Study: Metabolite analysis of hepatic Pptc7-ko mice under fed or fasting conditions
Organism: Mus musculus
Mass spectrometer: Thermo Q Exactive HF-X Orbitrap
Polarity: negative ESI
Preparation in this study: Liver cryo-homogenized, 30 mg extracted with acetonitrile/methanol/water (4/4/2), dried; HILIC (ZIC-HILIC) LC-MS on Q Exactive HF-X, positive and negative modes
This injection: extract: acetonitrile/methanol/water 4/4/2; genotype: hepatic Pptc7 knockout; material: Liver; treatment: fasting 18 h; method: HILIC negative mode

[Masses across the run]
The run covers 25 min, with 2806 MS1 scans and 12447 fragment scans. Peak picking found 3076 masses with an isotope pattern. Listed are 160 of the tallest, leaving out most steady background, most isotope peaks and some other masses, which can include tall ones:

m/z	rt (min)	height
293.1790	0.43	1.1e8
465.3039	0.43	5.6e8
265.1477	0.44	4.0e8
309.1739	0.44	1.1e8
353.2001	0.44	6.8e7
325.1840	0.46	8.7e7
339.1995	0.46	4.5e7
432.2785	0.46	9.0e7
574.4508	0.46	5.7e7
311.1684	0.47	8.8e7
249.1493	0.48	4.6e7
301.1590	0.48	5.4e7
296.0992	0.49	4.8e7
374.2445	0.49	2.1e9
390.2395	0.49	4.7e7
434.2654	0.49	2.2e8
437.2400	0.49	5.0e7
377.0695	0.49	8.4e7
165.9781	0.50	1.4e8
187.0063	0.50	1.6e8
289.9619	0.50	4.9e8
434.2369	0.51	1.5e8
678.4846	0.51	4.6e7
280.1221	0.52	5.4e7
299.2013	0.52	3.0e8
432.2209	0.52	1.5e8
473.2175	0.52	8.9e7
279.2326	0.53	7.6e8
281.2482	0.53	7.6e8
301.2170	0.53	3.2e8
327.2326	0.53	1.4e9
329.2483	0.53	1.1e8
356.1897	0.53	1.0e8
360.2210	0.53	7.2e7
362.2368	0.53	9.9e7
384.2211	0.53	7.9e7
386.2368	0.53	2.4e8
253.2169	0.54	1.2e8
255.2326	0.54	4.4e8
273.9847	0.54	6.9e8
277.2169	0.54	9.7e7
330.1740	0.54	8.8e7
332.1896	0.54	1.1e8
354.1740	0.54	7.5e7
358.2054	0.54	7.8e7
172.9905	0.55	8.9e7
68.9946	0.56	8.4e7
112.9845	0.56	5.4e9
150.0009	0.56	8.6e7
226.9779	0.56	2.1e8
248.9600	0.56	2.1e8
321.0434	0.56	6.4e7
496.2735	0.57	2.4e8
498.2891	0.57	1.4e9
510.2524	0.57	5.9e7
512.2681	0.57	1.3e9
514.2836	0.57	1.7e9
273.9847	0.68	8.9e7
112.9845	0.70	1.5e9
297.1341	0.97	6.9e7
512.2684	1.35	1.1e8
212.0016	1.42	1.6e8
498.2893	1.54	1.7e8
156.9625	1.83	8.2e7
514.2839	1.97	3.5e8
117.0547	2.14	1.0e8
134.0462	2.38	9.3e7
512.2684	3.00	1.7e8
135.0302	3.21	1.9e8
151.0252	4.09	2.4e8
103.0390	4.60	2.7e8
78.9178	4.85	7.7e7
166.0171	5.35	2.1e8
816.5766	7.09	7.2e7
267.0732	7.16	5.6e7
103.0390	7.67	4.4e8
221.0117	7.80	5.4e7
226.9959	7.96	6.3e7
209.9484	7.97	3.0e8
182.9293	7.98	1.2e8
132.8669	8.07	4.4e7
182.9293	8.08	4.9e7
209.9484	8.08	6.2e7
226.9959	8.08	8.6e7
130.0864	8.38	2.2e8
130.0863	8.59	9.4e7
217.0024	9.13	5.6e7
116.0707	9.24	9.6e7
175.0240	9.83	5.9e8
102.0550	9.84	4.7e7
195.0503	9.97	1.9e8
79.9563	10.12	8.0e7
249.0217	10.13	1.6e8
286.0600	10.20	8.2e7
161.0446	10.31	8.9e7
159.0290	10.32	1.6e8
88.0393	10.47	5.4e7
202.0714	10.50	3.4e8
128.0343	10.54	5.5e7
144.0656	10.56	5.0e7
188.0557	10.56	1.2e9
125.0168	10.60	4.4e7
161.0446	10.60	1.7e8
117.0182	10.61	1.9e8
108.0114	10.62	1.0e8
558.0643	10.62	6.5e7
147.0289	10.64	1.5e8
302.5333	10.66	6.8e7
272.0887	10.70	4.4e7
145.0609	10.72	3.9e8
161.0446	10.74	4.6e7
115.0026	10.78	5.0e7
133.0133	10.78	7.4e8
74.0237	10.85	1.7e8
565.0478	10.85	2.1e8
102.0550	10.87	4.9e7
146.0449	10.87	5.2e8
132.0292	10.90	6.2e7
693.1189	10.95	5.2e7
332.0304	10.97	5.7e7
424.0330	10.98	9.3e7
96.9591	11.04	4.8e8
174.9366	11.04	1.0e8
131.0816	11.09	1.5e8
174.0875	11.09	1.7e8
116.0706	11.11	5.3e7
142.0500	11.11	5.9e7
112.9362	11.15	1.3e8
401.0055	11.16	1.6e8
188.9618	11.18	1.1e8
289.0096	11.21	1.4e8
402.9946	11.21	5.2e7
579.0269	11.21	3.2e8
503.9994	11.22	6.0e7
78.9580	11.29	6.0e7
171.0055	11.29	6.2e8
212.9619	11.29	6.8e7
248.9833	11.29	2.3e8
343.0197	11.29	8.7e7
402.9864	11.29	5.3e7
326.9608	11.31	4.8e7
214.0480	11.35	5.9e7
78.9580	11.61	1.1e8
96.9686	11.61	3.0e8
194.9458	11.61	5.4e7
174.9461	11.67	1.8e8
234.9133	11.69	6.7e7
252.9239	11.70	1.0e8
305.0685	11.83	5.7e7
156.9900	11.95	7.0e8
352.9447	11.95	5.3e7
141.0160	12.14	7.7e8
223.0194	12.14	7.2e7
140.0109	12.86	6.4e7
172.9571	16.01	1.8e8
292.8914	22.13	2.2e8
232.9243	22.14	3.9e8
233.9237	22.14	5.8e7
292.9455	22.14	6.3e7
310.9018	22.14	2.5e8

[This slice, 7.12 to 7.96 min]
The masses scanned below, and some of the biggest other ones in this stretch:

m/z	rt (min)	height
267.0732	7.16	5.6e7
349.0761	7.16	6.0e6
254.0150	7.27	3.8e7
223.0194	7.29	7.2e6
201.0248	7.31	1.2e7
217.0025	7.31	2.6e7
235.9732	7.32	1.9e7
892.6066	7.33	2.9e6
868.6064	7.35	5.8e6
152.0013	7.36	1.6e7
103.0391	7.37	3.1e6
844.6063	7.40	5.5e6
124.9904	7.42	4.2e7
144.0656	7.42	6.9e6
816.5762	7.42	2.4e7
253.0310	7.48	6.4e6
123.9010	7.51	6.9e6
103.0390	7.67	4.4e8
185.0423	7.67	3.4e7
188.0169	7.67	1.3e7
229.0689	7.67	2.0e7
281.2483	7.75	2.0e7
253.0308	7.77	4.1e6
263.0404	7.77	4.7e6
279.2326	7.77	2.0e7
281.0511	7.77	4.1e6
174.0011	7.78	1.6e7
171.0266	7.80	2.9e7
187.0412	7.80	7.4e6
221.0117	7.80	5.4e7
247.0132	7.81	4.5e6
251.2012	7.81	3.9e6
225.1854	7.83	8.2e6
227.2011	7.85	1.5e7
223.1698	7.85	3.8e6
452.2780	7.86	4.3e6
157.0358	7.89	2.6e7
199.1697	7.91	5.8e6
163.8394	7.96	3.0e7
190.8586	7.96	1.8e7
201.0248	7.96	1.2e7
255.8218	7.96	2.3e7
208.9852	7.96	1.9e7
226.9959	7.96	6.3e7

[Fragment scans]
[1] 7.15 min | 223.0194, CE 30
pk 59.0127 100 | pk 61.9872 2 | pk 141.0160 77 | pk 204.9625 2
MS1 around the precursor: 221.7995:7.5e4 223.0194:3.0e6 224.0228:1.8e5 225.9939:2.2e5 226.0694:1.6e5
Reads as salt cluster ion (C6H9O6Na2-). Confidence 0.97.

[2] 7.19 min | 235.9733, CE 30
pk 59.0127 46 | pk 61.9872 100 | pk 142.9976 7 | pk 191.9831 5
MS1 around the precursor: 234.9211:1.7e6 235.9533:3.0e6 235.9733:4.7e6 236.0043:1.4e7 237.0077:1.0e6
Reads as salt cluster ion (C4H8NO6PK-). Confidence 0.97. The spectrum may be mixed.

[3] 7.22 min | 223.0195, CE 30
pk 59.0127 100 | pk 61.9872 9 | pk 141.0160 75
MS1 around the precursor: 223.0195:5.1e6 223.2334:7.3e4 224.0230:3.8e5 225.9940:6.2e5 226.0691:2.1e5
Reads as salt cluster ion (C6H9O6Na2-). Confidence 0.97.

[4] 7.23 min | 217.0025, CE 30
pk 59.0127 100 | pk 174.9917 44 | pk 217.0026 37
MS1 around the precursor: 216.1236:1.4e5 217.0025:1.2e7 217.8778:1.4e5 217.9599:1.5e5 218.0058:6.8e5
Likely formula C3H8O6S ([M+HCOO]-, ion C4H9O8S-). This ion alone may not settle the call. Confidence 0.87.
Peak formulas, by exact mass:
  59.0127 C2H3O2- (loss of C2H6O6S)
  217.0026 C4H9O8S- (precursor)

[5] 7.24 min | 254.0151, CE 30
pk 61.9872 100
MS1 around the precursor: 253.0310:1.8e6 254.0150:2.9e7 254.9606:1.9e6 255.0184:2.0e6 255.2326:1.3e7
Tentative composition C6H8NO10-. Confidence 0.51.

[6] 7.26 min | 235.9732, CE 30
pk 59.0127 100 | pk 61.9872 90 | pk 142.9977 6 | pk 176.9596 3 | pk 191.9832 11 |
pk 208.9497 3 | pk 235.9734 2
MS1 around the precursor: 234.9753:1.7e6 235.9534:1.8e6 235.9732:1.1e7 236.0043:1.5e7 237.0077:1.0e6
Reads as salt cluster ion (C4H8NO6PK-). Confidence 0.97. The spectrum may be mixed.

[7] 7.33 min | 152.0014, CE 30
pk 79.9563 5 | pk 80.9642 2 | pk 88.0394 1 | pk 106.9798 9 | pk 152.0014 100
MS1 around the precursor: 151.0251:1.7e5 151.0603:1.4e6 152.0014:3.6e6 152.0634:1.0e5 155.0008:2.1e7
Likely formula C3H7NO4S ([M-H]-, ion C3H6NO4S-). Confidence 1.00.
Possible structures for C3H7NO4S [M-H]- (probability):
  2-formamidoethanesulfonic acid, O=CNCCS(=O)(=O)O (in silico), p=19%
  none of these, p=81%
Peak formulas, by exact mass:
  80.9642 HO3S- (loss of C3H5NO)
  88.0394 C3H6NO2- (loss of O2S)
  106.9798 C2H3O3S- (loss of CH3NO)
  152.0014 C3H6NO4S- (precursor)

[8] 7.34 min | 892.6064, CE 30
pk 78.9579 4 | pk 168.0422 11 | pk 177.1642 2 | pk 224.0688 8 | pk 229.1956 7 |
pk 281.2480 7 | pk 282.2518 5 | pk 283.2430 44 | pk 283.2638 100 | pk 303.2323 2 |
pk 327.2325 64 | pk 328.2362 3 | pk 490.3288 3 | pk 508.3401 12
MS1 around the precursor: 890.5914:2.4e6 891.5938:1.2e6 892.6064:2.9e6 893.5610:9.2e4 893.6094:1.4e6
[M+CH3COO]- of PC 40:6, C48H84NO8P. Confidence 0.94.
Peak formulas, by exact mass:
  78.9579 O3P-
  168.0422 C4H11NO4P-
  229.1956 C17H25-
  281.2480 C18H33O2-
  283.2638 C18H35O2-
  327.2325 C22H31O2-

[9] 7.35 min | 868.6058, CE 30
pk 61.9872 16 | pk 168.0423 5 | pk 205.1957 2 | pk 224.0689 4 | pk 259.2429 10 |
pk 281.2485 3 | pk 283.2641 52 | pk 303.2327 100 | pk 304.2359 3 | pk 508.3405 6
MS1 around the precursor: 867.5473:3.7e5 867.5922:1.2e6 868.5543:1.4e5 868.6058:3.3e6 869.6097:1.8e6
Composition C48H87NO10P-; not identified further. Confidence 1.00.
Peak formulas, by exact mass:
  168.0423 C4H11NO4P-

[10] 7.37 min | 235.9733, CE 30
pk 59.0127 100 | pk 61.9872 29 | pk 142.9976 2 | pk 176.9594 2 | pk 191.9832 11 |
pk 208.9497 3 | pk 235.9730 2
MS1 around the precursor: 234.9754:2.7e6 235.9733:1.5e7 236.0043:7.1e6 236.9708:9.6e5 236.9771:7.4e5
Reads as salt cluster ion (C4H8NO6PK-). This scan alone may not settle the call. Confidence 0.95.

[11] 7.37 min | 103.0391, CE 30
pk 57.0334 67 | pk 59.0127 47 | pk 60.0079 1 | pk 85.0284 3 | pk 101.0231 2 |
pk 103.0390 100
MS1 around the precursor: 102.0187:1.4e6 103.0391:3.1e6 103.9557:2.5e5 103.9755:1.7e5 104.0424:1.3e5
Composition C4H7O3-; not identified further. Confidence 1.00.
Peak formulas, by exact mass:
  57.0334 C3H5O- (loss of CH2O2)
  59.0127 C2H3O2- (loss of C2H4O)
  103.0390 C4H7O3- (precursor)

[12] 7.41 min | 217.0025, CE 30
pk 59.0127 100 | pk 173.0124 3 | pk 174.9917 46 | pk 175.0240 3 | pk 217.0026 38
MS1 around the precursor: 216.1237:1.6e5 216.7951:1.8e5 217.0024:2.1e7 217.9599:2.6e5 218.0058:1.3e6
Precursor loses C2H2O to 174.9917. Tentative formulas, best first: C4H11O6P2-, score 0.50; C5H5N4O4S-, score 0.14. Top candidate: [M-H]- of C4H12O6P2. Under C4H11O6P2-: fragment formulas: 174.9917 C2H9O5P2-, 59.0127 C2H3O2-.

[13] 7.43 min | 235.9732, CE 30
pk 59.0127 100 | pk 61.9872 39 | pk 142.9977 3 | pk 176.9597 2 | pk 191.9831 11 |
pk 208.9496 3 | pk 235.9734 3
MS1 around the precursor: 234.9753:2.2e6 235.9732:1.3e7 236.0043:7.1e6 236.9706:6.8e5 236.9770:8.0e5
Reads as salt cluster ion (C4H8NO6PK-). Confidence 0.97.

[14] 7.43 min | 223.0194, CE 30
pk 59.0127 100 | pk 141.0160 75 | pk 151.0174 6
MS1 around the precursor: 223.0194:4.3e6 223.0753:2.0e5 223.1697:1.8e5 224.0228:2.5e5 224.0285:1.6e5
Reads as salt cluster ion (C6H9O6Na2-). Confidence 0.97.

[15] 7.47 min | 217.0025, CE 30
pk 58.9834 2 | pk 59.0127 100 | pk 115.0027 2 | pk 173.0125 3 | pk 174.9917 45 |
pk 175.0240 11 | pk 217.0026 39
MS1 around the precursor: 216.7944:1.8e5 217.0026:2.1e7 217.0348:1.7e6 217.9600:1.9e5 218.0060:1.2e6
Precursor loses C2H2O to 174.9917. Tentative formulas, best first: C4H11O6P2-, score 0.35; C5H5N4O4S-, score 0.15.

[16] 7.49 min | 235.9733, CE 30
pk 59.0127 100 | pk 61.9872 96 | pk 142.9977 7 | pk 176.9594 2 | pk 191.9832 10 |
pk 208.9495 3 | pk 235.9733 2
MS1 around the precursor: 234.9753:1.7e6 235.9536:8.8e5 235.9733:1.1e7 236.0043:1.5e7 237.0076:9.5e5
Reads as salt cluster ion (C4H8NO6PK-). Confidence 0.97. The spectrum may be mixed.

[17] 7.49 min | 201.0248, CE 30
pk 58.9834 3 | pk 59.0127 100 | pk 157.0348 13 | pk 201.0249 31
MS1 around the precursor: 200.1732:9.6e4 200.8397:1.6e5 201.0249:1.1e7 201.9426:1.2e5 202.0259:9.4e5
Precursor loses CO2 to 157.0348.

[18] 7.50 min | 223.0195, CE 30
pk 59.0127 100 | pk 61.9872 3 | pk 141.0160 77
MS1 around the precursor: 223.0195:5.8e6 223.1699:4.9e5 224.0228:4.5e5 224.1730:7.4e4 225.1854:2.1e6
Reads as salt cluster ion (C6H9O6Na2-). Confidence 0.97.

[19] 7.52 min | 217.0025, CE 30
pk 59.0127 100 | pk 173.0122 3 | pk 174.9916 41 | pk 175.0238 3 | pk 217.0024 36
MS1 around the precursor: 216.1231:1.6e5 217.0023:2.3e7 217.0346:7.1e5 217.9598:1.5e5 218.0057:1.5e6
Precursor loses C2H2O to 174.9916. Tentative formulas, best first: C4H11O6P2-, score 0.29; C5H5N4O4S-, score 0.11.

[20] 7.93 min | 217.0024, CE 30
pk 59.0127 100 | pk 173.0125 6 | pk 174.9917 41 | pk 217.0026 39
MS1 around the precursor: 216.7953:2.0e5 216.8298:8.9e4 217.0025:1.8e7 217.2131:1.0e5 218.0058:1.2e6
Composition C4H9O8S-; not identified further. This ion alone may not settle the call. Confidence 0.93.
Peak formulas, by exact mass:
  59.0127 C2H3O2- (loss of C2H6O6S)
  217.0026 C4H9O8S- (precursor)

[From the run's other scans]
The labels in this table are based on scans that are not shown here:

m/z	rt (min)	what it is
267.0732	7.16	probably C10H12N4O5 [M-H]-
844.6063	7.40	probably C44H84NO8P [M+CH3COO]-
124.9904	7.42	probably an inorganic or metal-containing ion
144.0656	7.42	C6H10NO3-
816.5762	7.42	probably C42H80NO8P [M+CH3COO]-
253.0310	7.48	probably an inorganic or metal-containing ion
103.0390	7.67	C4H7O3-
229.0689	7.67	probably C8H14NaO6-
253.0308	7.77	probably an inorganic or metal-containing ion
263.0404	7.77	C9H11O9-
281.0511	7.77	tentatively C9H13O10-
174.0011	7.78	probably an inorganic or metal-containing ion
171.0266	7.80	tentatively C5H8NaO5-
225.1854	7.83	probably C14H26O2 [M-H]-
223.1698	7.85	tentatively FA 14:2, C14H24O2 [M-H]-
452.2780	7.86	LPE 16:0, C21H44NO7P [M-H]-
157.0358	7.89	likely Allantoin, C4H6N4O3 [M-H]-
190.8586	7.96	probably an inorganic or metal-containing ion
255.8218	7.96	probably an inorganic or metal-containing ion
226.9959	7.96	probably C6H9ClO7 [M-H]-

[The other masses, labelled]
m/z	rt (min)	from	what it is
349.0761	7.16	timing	probably [M-H+CH3COONa]- of the molecule that gives 267.0732 (C10H12N4O5)
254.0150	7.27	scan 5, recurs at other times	tentatively C6H8NO10- (perhaps background, or a peak's tail)
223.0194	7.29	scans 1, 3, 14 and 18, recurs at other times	probably a salt cluster ion (perhaps background, or a peak's tail)
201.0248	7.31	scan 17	unassigned
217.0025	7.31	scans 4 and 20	probably C3H8O6S [M+HCOO]-
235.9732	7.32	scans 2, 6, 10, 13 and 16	probably a salt cluster ion
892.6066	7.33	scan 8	PC 40:6, C48H84NO8P [M+CH3COO]-
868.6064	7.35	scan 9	C48H87NO10P-
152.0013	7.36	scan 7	probably C3H7NO4S [M-H]-
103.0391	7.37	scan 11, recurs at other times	C4H7O3- (perhaps background, or a peak's tail)
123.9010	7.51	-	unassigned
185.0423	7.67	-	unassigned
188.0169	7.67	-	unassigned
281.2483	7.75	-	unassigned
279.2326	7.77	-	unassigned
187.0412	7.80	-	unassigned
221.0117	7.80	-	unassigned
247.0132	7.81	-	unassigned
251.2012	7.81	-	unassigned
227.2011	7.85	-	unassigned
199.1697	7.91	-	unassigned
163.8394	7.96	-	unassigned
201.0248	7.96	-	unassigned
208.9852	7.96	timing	probably [M-H-H2O]- of the molecule that gives 226.9959 (C6H9ClO7)

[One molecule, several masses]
- At 7.16 min, 2 masses probably come from one molecule, C10H12N4O5: 267.0732 [M-H]- and 349.0761 [M-H+CH3COONa]-.
- At 7.96 min, 2 masses probably come from one molecule, C6H9ClO7: 226.9959 [M-H]- and 208.9852 [M-H-H2O]-.